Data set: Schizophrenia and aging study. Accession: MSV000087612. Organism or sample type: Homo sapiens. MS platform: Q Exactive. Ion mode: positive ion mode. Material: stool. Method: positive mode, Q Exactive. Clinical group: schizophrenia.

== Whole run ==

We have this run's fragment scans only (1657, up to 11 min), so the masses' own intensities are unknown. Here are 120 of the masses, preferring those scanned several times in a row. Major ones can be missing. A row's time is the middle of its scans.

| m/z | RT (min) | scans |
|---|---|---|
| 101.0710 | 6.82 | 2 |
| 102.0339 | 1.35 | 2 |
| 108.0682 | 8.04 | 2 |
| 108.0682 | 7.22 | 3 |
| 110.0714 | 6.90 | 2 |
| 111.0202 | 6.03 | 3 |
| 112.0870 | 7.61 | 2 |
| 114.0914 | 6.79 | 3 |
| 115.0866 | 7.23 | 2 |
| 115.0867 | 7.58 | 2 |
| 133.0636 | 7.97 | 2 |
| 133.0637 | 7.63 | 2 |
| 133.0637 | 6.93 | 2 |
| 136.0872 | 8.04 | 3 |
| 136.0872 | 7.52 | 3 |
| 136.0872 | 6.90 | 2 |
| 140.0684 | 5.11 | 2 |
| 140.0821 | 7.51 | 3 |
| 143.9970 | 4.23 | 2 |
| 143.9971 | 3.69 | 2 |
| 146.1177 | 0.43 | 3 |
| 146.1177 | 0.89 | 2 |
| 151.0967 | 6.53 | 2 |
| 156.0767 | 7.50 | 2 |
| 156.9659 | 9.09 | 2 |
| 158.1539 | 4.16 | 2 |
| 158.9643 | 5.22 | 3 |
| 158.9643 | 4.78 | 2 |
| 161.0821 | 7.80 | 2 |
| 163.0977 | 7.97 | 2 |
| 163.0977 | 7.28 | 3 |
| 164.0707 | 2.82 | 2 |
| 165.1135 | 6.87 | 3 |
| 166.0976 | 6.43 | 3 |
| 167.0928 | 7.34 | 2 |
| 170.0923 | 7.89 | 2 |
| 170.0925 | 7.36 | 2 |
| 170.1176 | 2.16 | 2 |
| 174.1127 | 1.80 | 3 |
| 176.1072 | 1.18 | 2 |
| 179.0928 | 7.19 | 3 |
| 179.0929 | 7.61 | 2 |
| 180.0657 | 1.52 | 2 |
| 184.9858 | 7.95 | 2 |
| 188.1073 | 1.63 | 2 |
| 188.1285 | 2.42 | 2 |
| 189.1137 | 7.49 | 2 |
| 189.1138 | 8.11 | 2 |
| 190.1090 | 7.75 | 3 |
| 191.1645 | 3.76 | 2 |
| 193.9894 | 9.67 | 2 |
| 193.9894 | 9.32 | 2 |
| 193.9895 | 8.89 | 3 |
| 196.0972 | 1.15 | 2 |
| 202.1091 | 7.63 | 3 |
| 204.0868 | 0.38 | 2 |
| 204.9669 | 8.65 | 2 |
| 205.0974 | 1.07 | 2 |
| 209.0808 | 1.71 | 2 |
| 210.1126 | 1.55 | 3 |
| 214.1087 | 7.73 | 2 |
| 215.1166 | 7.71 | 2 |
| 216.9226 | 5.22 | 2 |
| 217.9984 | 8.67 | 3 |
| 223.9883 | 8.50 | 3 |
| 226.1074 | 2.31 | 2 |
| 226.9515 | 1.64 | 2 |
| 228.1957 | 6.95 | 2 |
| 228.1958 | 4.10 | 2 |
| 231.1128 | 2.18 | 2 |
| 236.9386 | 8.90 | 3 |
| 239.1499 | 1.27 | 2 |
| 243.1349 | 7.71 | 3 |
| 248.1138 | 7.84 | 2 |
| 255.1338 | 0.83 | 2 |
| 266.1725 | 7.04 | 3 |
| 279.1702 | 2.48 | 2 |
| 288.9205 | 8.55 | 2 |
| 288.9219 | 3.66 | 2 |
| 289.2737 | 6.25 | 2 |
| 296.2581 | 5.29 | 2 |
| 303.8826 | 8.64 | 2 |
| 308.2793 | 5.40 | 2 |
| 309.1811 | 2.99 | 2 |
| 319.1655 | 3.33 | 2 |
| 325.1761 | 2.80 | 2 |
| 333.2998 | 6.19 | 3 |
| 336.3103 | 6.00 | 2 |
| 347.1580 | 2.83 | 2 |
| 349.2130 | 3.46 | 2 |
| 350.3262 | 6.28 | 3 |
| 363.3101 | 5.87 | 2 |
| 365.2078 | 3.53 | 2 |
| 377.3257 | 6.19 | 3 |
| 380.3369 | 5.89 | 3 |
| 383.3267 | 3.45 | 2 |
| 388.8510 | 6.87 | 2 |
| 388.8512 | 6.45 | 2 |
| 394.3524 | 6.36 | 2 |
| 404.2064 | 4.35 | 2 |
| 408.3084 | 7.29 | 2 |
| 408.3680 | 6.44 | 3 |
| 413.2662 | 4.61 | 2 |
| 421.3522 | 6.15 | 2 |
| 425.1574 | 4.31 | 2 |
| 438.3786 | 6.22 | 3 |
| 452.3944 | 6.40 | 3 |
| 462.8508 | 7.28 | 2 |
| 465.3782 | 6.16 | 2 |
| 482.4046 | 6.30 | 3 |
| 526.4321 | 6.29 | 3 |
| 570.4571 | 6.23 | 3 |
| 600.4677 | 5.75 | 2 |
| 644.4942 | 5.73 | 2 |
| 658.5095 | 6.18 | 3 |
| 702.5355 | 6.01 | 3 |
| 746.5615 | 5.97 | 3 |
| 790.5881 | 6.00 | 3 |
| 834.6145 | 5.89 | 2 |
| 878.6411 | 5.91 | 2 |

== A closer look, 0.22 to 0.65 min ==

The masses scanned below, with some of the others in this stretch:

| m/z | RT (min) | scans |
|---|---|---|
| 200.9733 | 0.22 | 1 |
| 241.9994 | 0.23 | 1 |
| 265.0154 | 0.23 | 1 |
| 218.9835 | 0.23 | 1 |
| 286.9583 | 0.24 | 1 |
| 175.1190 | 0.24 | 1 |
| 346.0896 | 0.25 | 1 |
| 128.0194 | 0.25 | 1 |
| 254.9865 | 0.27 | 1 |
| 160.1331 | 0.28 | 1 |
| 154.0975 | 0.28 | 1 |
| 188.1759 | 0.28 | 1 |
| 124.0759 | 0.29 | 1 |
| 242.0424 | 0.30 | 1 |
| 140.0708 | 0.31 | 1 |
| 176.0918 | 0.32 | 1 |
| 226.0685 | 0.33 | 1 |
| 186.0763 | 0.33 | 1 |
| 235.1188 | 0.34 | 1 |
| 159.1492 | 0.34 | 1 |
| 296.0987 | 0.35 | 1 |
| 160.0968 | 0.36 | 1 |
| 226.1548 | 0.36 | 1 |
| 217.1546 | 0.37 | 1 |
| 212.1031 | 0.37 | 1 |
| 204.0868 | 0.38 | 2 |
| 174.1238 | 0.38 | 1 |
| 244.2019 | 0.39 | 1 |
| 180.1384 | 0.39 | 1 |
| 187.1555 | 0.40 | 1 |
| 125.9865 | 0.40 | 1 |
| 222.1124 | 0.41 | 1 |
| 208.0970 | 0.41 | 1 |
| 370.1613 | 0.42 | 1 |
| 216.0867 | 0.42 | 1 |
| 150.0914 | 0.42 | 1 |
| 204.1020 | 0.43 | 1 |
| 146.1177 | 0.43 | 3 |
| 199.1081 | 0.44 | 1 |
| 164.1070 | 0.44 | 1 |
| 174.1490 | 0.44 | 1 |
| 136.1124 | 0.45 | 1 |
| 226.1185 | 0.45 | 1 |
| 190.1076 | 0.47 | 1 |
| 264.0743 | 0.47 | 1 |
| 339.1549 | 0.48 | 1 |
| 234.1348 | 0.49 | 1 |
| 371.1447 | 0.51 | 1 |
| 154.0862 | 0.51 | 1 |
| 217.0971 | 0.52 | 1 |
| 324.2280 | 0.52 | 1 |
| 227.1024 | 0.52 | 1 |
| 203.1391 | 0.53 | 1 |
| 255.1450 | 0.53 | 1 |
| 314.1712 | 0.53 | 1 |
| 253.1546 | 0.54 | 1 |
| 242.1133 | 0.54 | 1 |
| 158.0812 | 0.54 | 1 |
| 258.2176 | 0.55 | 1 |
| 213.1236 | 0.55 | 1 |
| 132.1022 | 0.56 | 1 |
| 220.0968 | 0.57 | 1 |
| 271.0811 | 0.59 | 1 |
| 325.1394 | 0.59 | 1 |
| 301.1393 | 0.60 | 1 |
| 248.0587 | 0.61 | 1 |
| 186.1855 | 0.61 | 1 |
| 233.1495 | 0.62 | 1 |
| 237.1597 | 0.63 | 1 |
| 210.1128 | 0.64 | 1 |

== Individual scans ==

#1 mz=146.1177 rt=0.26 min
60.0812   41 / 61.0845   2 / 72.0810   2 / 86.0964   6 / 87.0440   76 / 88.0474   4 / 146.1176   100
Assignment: Ion formula C7H16NO2+; adduct and structure open.
Peak assignments:
  60.0812 C3H10N+ loss of C4H6O2
  86.0964 C5H12N+ loss of C2H4O2
  87.0440 C4H7O2+ loss of C3H9N
  146.1176 precursor

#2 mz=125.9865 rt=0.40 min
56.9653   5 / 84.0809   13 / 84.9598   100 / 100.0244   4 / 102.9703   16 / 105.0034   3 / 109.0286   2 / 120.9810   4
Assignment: Likely calcium adduct ion: CaC3H4NO2+.

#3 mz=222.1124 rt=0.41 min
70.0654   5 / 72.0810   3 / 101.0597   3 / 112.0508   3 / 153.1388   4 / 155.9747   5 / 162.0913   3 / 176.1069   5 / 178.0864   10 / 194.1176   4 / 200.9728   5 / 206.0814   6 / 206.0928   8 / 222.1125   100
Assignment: Likely formula C12H15NO3 ([M+H]+, ion C12H16NO3+).
Peak assignments:
  70.0654 C4H8N+
  72.0810 C4H10N+
  101.0597 C5H9O2+
  162.0913 C10H12NO+ loss of C2H4O2
  176.1069 C11H14NO+ loss of CH2O2
  178.0864 C10H12NO2+ loss of C2H4O
  194.1176 C11H16NO2+ loss of CO
  206.0814 C11H12NO3+ loss of CH4
  222.1125 precursor

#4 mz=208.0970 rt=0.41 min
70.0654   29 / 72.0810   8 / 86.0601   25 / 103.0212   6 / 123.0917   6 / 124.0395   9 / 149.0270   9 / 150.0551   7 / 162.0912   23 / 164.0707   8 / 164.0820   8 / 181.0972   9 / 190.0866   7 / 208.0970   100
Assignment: Likely formula C11H13NO3 ([M+H]+, ion C11H14NO3+).
Peak assignments:
  70.0654 C4H8N+
  72.0810 C4H10N+
  86.0601 C4H8NO+
  124.0395 C6H6NO2+ loss of C5H8O
  150.0551 C8H8NO2+ loss of C3H6O
  162.0912 C10H12NO+ loss of CH2O2
  164.0707 C9H10NO2+ loss of C2H4O
  190.0866 C11H12NO2+ loss of H2O
  208.0970 precursor

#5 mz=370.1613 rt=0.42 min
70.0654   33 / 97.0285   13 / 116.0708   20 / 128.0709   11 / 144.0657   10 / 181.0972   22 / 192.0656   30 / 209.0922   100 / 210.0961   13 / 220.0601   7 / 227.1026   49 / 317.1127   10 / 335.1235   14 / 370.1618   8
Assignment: Ion formula probably C16H24N3O7+.
Peak assignments:
  70.0654 C4H8N+
  97.0285 C5H5O2+
  116.0708 C5H10NO2+
  128.0709 C6H10NO2+
  144.0657 C6H10NO3+
  181.0972 C9H13N2O2+
  192.0656 C10H10NO3+
  209.0922 C10H13N2O3+
  220.0601 C11H10NO4+
  227.1026 C10H15N2O4+
  317.1127 C16H17N2O5+ loss of 2 H2O + NH3
  335.1235 C16H19N2O6+ loss of H2O + NH3
  370.1618 precursor

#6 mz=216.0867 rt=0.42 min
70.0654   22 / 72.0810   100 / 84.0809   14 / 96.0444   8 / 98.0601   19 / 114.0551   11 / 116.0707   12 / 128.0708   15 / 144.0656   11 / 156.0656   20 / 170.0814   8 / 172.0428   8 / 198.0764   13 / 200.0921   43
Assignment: Likely formula C9H13NO5 ([M+H]+, ion C9H14NO5+).
Peak assignments:
  70.0654 C4H8N+
  72.0810 C4H10N+
  84.0809 C5H10N+
  96.0444 C5H6NO+
  98.0601 C5H8NO+
  114.0551 C5H8NO2+
  116.0707 C5H10NO2+
  128.0708 C6H10NO2+ loss of C3H4O3
  144.0656 C6H10NO3+ loss of C3H4O2
  156.0656 C7H10NO3+ loss of C2H4O2
  170.0814 C8H12NO3+ loss of CH2O2
  198.0764 C9H12NO4+ loss of H2O

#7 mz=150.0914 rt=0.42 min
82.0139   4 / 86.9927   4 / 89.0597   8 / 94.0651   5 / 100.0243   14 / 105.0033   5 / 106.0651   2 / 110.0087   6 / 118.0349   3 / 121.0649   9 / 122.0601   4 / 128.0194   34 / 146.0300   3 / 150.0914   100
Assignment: Ion formula probably C9H12NO+. A better scan would help confirm this.

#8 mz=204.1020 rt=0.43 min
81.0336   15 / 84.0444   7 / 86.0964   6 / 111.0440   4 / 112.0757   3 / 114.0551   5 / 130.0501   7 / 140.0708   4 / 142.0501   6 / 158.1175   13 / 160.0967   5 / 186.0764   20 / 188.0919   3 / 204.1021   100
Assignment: Ion formula probably C12H14NO2+. A better scan would help confirm this.

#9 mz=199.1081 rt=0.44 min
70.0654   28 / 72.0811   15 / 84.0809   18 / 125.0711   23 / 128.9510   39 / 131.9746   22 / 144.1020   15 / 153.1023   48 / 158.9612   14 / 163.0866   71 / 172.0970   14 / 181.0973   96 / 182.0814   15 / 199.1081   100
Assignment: Ion formula probably C9H15N2O3+.
Peak assignments:
  70.0654 C4H8N+
  72.0811 C4H10N+
  84.0809 C5H10N+
  125.0711 C6H9N2O+ loss of C3H6O2
  144.1020 C7H14NO2+ loss of C2HNO
  153.1023 C8H13N2O+ loss of CH2O2
  163.0866 C9H11N2O+ loss of 2 H2O
  172.0970 C8H14NO3+ loss of HCN
  181.0973 C9H13N2O2+ loss of H2O
  182.0814 C9H12NO3+ loss of NH3
  199.1081 precursor

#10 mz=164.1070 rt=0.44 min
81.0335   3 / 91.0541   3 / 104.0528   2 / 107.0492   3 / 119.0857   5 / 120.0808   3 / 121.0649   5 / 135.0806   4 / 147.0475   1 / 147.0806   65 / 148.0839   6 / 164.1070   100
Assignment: Ion formula C10H14NO+; adduct and structure open. Likely class: Tetrahydroisoquinolines.
Peak assignments:
  81.0335 C5H5O+ loss of C5H9N
  91.0541 C7H7+ loss of C3H7NO
  107.0492 C7H7O+ loss of C3H7N
  119.0857 C9H11+ loss of CH3NO
  120.0808 C8H10N+ loss of C2H4O
  121.0649 C8H9O+ loss of C2H5N
  135.0806 C9H11O+ loss of CH3N
  147.0806 C10H11O+ loss of NH3
  164.1070 precursor

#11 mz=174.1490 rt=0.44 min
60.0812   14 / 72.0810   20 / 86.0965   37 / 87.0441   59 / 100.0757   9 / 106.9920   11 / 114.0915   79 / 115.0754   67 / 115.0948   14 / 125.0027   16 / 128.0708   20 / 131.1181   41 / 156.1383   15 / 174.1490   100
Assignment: Ion formula C9H20NO2+; adduct and structure open.
Peak assignments:
  60.0812 C3H10N+
  72.0810 C4H10N+
  86.0965 C5H12N+ loss of C4H8O2
  87.0441 C4H7O2+ loss of C5H13N
  100.0757 C5H10NO+ loss of C4H10O
  114.0915 C6H12NO+ loss of C3H8O
  115.0754 C6H11O2+ loss of C3H9N
  156.1383 C9H18NO+ loss of H2O
  174.1490 precursor
Candidates for C9H20NO2 [M]+, with the chance of each:
  Butyrylcholine, CCCC(=O)OCC[N+](C)(C)C, p=0.08
  [(2R)-2-hydroxy-4-oxohexyl]-trimethylazanium, CCC(=O)CC(O)C[N+](C)(C)C, p=0.04
  other, p=0.88

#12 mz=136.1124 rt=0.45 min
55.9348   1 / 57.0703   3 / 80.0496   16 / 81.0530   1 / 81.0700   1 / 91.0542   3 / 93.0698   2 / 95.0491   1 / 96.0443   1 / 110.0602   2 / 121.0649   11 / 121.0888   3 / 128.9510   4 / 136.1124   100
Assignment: Ion formula C9H14N+; adduct and structure open.
Peak assignments:
  57.0703 C4H9+ loss of C5H5N
  80.0496 C5H6N+ loss of C4H8
  81.0700 C6H9+ loss of C3H5N
  91.0542 C7H7+ loss of C2H7N
  93.0698 C7H9+ loss of C2H5N
  121.0888 C8H11N+•
  136.1124 precursor

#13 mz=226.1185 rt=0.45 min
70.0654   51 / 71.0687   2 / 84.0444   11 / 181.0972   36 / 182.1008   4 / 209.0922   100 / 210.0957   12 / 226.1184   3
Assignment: Ion formula C10H16N3O3+; adduct and structure open. Likely class: Carboxylic acids and derivatives.
Peak assignments:
  70.0654 C4H8N+
  84.0444 C4H6NO+
  181.0972 C9H13N2O2+ loss of CH3NO
  209.0922 C10H13N2O3+ loss of NH3
  226.1184 precursor

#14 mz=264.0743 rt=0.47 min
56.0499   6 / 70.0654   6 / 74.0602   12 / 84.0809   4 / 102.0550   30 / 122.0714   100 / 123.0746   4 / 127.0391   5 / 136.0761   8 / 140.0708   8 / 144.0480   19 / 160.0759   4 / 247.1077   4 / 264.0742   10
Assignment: Likely formula C10H15N3O3 ([M+K]+, ion C10H15KN3O3+). Likely class: Carboxylic acids and derivatives. Another ion of the same compound would help confirm this.
Peak assignments:
  56.0499 C3H6N+
  70.0654 C4H8N+
  74.0602 C3H8NO+
  84.0809 C5H10N+
  102.0550 C4H8NO2+
  122.0714 C6H8N3+
  127.0391 C6H7O3+
  136.0761 C8H10NO+
  140.0708 C7H10NO2+
  160.0759 C10H10NO+
  264.0742 precursor

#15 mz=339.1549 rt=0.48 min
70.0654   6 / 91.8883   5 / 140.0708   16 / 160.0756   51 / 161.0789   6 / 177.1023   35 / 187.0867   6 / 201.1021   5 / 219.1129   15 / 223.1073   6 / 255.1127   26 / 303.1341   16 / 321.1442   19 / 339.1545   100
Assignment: Likely formula C16H22N2O6 ([M+H]+, ion C16H23N2O6+).
Peak assignments:
  70.0654 C4H8N+
  140.0708 C7H10NO2+
  160.0756 C10H10NO+
  177.1023 C10H13N2O+
  187.0867 C11H11N2O+
  201.1021 C12H13N2O+
  219.1129 C12H15N2O2+
  223.1073 C11H15N2O3+
  255.1127 C15H15N2O2+
  303.1341 C16H19N2O4+ loss of 2 H2O
  321.1442 C16H21N2O5+ loss of H2O
  339.1545 precursor
Candidates for C16H22N2O6 [M+H]+, with the chance of each:
  OCC1OC(NCCc2c[nH]c3ccc(O)cc23)C(O)C(O)C1O (in silico), p=0.09
  O=CC(NCCc1c[nH]c2ccc(O)cc12)C(O)C(O)C(O)CO (in silico), p=0.04
  Desoxyfructo-serotonin, O=C(CNCCc1c[nH]c2ccc(O)cc12)C(O)C(O)C(O)CO, p=0.03
  other, p=0.84

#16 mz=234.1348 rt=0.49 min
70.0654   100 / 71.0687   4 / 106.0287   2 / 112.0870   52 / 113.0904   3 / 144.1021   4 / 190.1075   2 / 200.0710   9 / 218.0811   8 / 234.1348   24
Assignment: Likely formula C11H15N5O ([M+H]+, ion C11H16N5O+).
Peak assignments:
  70.0654 C4H8N+
  112.0870 C5H10N3+
  234.1348 precursor

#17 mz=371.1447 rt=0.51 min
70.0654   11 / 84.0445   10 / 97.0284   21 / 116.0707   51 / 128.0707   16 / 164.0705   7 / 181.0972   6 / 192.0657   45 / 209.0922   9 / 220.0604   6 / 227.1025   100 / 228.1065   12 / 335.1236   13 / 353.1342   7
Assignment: Ion formula C16H23N2O8+; adduct and structure open. Likely class: Carboxylic acids and derivatives.
Peak assignments:
  70.0654 C4H8N+
  84.0445 C4H6NO+
  97.0284 C5H5O2+
  116.0707 C5H10NO2+
  128.0707 C6H10NO2+
  164.0705 C9H10NO2+
  181.0972 C9H13N2O2+
  192.0657 C10H10NO3+
  209.0922 C10H13N2O3+
  220.0604 C11H10NO4+
  227.1025 C10H15N2O4+
  335.1236 C16H19N2O6+ loss of 2 H2O
  353.1342 C16H21N2O7+ loss of H2O

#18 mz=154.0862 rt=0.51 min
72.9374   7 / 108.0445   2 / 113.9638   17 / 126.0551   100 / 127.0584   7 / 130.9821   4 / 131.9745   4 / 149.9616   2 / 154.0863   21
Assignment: Ion formula C8H12NO2+; adduct and structure open.
Peak assignments:
  126.0551 C6H8NO2+ loss of C2H4
  154.0863 precursor

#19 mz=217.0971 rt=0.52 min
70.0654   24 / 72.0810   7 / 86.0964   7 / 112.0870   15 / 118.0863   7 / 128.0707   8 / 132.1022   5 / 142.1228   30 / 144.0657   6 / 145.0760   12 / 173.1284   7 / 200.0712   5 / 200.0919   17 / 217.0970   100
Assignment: Ion formula probably C12H13N2O2+. This spectrum alone may not be enough to confirm it.

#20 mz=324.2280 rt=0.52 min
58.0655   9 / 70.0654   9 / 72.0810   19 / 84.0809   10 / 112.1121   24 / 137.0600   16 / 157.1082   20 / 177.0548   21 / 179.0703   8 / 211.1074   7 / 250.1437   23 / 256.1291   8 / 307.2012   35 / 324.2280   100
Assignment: Likely formula C17H29N3O3 ([M+H]+, ion C17H30N3O3+).
Peak assignments:
  58.0655 C3H8N+
  70.0654 C4H8N+
  72.0810 C4H10N+
  84.0809 C5H10N+
  112.1121 C7H14N+
  137.0600 C8H9O2+
  177.0548 C10H9O3+
  179.0703 C10H11O3+
  211.1074 C10H15N2O3+
  250.1437 C14H20NO3+ loss of C3H10N2
  307.2012 C17H27N2O3+ loss of NH3
  324.2280 precursor
Candidates for C17H29N3O3 [M+H]+, with the chance of each:
  COc1cc(CCC(=O)NCCCCNCCCN)ccc1O (in silico), p=0.07
  COc1ccc(CCC(=O)NCCCCNCCCN)cc1O (in silico), p=0.04
  other, p=0.89

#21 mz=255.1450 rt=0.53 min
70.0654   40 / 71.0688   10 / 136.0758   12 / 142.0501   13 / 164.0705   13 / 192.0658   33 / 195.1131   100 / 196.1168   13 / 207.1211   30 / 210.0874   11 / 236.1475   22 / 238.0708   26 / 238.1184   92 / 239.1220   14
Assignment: Ion formula C11H19N4O3+; adduct and structure open.
Peak assignments:
  70.0654 C4H8N+
  136.0758 C8H10NO+
  142.0501 C6H8NO3+
  164.0705 C9H10NO2+ loss of C2H9N3O
  195.1131 C10H15N2O2+ loss of CH4N2O
  210.0874 C9H12N3O3+ loss of C2H7N
  238.1184 C11H16N3O3+ loss of NH3

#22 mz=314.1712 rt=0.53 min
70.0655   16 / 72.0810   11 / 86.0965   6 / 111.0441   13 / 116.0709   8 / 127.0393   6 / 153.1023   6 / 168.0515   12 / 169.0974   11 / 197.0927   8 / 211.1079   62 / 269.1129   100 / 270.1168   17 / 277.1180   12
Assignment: Ion formula probably C14H24N3O5+.
Peak assignments:
  70.0655 C4H8N+
  72.0810 C4H10N+
  86.0965 C5H12N+
  111.0441 C6H7O2+
  116.0709 C5H10NO2+
  127.0393 C6H7O3+
  153.1023 C8H13N2O+
  169.0974 C8H13N2O2+
  197.0927 C9H13N2O3+
  211.1079 C10H15N2O3+
  269.1129 C12H17N2O5+ loss of C2H7N

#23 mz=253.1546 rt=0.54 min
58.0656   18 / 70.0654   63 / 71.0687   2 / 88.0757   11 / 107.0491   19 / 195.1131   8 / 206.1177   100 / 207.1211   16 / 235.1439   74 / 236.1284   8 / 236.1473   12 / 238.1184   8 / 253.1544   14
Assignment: Likely formula C13H20N2O3 ([M+H]+, ion C13H21N2O3+).
Peak assignments:
  58.0656 C3H8N+
  70.0654 C4H8N+
  88.0757 C4H10NO+
  107.0491 C7H7O+
  195.1131 C10H15N2O2+ loss of C3H6O
  206.1177 C12H16NO2+ loss of CH5NO
  235.1439 C13H19N2O2+ loss of H2O
  236.1284 C13H18NO3+ loss of NH3
  253.1544 precursor
Candidates for C13H20N2O3 [M+H]+, with the chance of each:
  NCCC(O)CNC(=O)CCc1ccc(O)cc1 (in silico), p=0.16
  3-ethyl-6-[(4-hydroxyphenyl)methyl]piperazine-2,5-diol, CCC1NC(O)C(Cc2ccc(O)cc2)NC1O, p=0.06
  other, p=0.78

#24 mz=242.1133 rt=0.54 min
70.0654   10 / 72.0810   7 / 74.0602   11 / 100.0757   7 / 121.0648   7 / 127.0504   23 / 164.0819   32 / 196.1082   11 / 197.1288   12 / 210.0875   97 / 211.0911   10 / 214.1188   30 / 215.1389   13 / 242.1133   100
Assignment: Likely formula C10H15N3O4 ([M+H]+, ion C10H16N3O4+).
Peak assignments:
  70.0654 C4H8N+
  72.0810 C4H10N+
  74.0602 C3H8NO+
  100.0757 C5H10NO+
  121.0648 C8H9O+
  127.0504 C5H7N2O2+
  164.0819 C8H10N3O+ loss of C2H6O3
  196.1082 C9H14N3O2+ loss of CH2O2
  210.0875 C9H12N3O3+ loss of CH4O
  214.1188 C9H16N3O3+ loss of CO
  242.1133 precursor
Candidates for C10H15N3O4 [M+H]+, with the chance of each:
  COCCC(=O)NC(Cc1cnc[nH]1)C(=O)O, p=0.34
  2-imino-3-methylene-5-(carboxy-threoninyl)pyrrolidine, C=C1CC(C(=O)NC(C(=O)O)C(C)O)NC1=N, p=0.04
  other, p=0.62

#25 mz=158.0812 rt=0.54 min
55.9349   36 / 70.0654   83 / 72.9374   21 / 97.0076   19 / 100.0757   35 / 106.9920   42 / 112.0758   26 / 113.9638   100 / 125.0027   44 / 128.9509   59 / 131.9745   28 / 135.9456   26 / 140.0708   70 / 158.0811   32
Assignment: Likely formula C7H11NO3 ([M+H]+, ion C7H12NO3+). Some main peaks are unassigned, so the spectrum may be mixed.

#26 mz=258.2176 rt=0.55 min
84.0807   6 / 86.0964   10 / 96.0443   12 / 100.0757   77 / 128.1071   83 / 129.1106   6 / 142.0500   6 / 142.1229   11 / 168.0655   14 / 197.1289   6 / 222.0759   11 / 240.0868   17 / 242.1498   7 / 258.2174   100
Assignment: Likely formula C13H27N3O2 ([M+H]+, ion C13H28N3O2+).
Peak assignments:
  84.0807 C5H10N+
  86.0964 C5H12N+
  96.0443 C5H6NO+
  100.0757 C5H10NO+
  128.1071 C7H14NO+
  142.1229 C8H16NO+
  258.2174 precursor
Candidates for C13H27N3O2 [M+H]+, with the chance of each:
  CCCC(=O)NCCCCNCCCNC(C)=O (in silico), p=0.12
  CCCC(=O)NCCCNCCCCNC(C)=O (in silico), p=0.05
  other, p=0.83

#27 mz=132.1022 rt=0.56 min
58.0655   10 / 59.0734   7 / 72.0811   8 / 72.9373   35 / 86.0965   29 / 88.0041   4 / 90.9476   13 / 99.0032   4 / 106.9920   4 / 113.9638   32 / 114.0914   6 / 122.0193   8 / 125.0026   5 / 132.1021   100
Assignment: Likely formula C6H13NO2 ([M+H]+, ion C6H14NO2+).

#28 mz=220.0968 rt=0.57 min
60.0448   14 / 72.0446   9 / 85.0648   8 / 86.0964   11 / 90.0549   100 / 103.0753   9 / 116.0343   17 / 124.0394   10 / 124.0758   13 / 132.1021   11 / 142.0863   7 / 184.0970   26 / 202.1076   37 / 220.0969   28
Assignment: Ion formula probably C12H14NO3+.
Peak assignments:
  60.0448 C2H6NO+
  72.0446 C3H6NO+
  85.0648 C5H9O+
  90.0549 C3H8NO2+
  116.0343 C4H6NO3+
  124.0394 C6H6NO2+ loss of C6H8O
  124.0758 C7H10NO+ loss of C5H4O2
  220.0969 precursor

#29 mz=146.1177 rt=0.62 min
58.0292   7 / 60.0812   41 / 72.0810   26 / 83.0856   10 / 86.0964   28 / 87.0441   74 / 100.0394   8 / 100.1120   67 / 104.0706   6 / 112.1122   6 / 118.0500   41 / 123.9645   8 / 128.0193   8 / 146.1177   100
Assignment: Ion formula C7H16NO2+; adduct and structure open.
Peak assignments:
  58.0292 C2H4NO+ loss of C5H12O
  60.0812 C3H10N+ loss of C4H6O2
  72.0810 C4H10N+ loss of C3H6O2
  83.0856 C6H11+ loss of CH5NO2
  86.0964 C5H12N+ loss of C2H4O2
  87.0441 C4H7O2+ loss of C3H9N
  100.1120 C6H14N+ loss of CH2O2
  104.0706 C4H10NO2+ loss of C3H6
  146.1177 precursor

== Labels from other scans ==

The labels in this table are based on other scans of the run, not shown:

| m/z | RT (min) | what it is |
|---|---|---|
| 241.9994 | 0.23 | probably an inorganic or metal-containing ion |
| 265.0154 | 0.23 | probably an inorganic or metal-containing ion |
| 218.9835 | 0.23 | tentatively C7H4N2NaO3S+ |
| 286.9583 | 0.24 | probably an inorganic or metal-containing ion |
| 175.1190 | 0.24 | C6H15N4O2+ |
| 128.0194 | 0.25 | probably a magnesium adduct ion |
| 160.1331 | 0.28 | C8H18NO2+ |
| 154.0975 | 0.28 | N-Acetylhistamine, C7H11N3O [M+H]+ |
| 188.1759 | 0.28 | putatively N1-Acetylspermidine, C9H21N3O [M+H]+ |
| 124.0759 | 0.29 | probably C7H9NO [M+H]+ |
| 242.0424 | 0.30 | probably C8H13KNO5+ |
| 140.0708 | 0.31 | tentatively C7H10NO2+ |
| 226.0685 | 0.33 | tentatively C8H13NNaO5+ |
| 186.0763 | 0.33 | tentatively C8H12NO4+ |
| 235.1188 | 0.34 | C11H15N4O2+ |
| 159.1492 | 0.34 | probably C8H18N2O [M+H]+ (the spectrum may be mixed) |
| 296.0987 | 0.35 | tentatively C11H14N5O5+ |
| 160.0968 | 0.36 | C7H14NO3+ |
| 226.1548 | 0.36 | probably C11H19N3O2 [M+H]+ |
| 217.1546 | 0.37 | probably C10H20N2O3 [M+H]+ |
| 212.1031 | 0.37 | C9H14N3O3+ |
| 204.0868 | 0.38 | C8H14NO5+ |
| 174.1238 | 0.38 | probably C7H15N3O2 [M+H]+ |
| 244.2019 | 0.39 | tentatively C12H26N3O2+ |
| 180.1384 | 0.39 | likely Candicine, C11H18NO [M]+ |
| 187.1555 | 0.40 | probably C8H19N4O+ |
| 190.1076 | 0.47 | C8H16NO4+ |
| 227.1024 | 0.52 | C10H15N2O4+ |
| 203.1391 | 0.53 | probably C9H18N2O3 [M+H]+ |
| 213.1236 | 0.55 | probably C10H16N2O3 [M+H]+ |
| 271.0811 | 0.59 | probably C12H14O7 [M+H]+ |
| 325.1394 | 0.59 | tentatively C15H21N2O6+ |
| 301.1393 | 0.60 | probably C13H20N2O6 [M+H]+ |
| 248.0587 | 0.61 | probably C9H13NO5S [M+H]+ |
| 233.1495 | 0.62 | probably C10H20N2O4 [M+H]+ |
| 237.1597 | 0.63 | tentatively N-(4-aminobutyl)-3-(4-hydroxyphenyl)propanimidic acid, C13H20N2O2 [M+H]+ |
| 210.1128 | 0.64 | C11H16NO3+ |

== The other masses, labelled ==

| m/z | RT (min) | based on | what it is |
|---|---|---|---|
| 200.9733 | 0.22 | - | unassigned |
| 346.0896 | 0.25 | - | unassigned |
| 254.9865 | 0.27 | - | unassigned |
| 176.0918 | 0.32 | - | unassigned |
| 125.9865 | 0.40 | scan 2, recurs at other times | probably a calcium adduct ion (perhaps background, or a peak's tail) |
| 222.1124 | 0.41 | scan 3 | probably C12H15NO3 [M+H]+ |
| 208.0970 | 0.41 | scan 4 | probably C11H13NO3 [M+H]+ |
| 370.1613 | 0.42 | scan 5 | tentatively C16H24N3O7+ |
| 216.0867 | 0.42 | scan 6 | probably C9H13NO5 [M+H]+ |
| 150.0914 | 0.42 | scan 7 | tentatively C9H12NO+ |
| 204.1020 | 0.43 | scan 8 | tentatively C12H14NO2+ |
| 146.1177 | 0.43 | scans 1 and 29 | C7H16NO2+ |
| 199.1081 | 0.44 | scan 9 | tentatively C9H15N2O3+ |
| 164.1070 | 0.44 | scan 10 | C10H14NO+ |
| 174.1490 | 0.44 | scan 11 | C9H20NO2+ |
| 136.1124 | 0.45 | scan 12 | C9H14N+ |
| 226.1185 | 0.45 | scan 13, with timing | probably [M+H]+ of the molecule that gives 264.0743 (C10H15N3O3) |
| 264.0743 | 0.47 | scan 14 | probably C10H15N3O3 [M+K]+ |
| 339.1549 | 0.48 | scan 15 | probably C16H22N2O6 [M+H]+ |
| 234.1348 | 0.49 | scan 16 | probably C11H15N5O [M+H]+ |
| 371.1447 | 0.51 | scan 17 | C16H23N2O8+ |
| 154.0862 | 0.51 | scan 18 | C8H12NO2+ |
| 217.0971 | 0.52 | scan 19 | tentatively C12H13N2O2+ |
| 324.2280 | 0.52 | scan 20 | probably C17H29N3O3 [M+H]+ |
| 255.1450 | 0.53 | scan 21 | C11H19N4O3+ |
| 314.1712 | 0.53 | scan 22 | tentatively C14H24N3O5+ |
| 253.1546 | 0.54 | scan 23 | probably C13H20N2O3 [M+H]+ |
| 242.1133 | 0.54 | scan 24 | probably C10H15N3O4 [M+H]+ |
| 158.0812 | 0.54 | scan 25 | probably C7H11NO3 [M+H]+ (the spectrum may be mixed) |
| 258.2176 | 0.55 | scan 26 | probably C13H27N3O2 [M+H]+ |
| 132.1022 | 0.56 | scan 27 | probably C6H13NO2 [M+H]+ |
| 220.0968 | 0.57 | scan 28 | tentatively C12H14NO3+ |
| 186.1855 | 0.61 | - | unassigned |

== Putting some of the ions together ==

- At 0.47 min, 2 masses probably come from one molecule, C10H15N3O3: 264.0743 [M+K]+ and 226.1185 [M+H]+.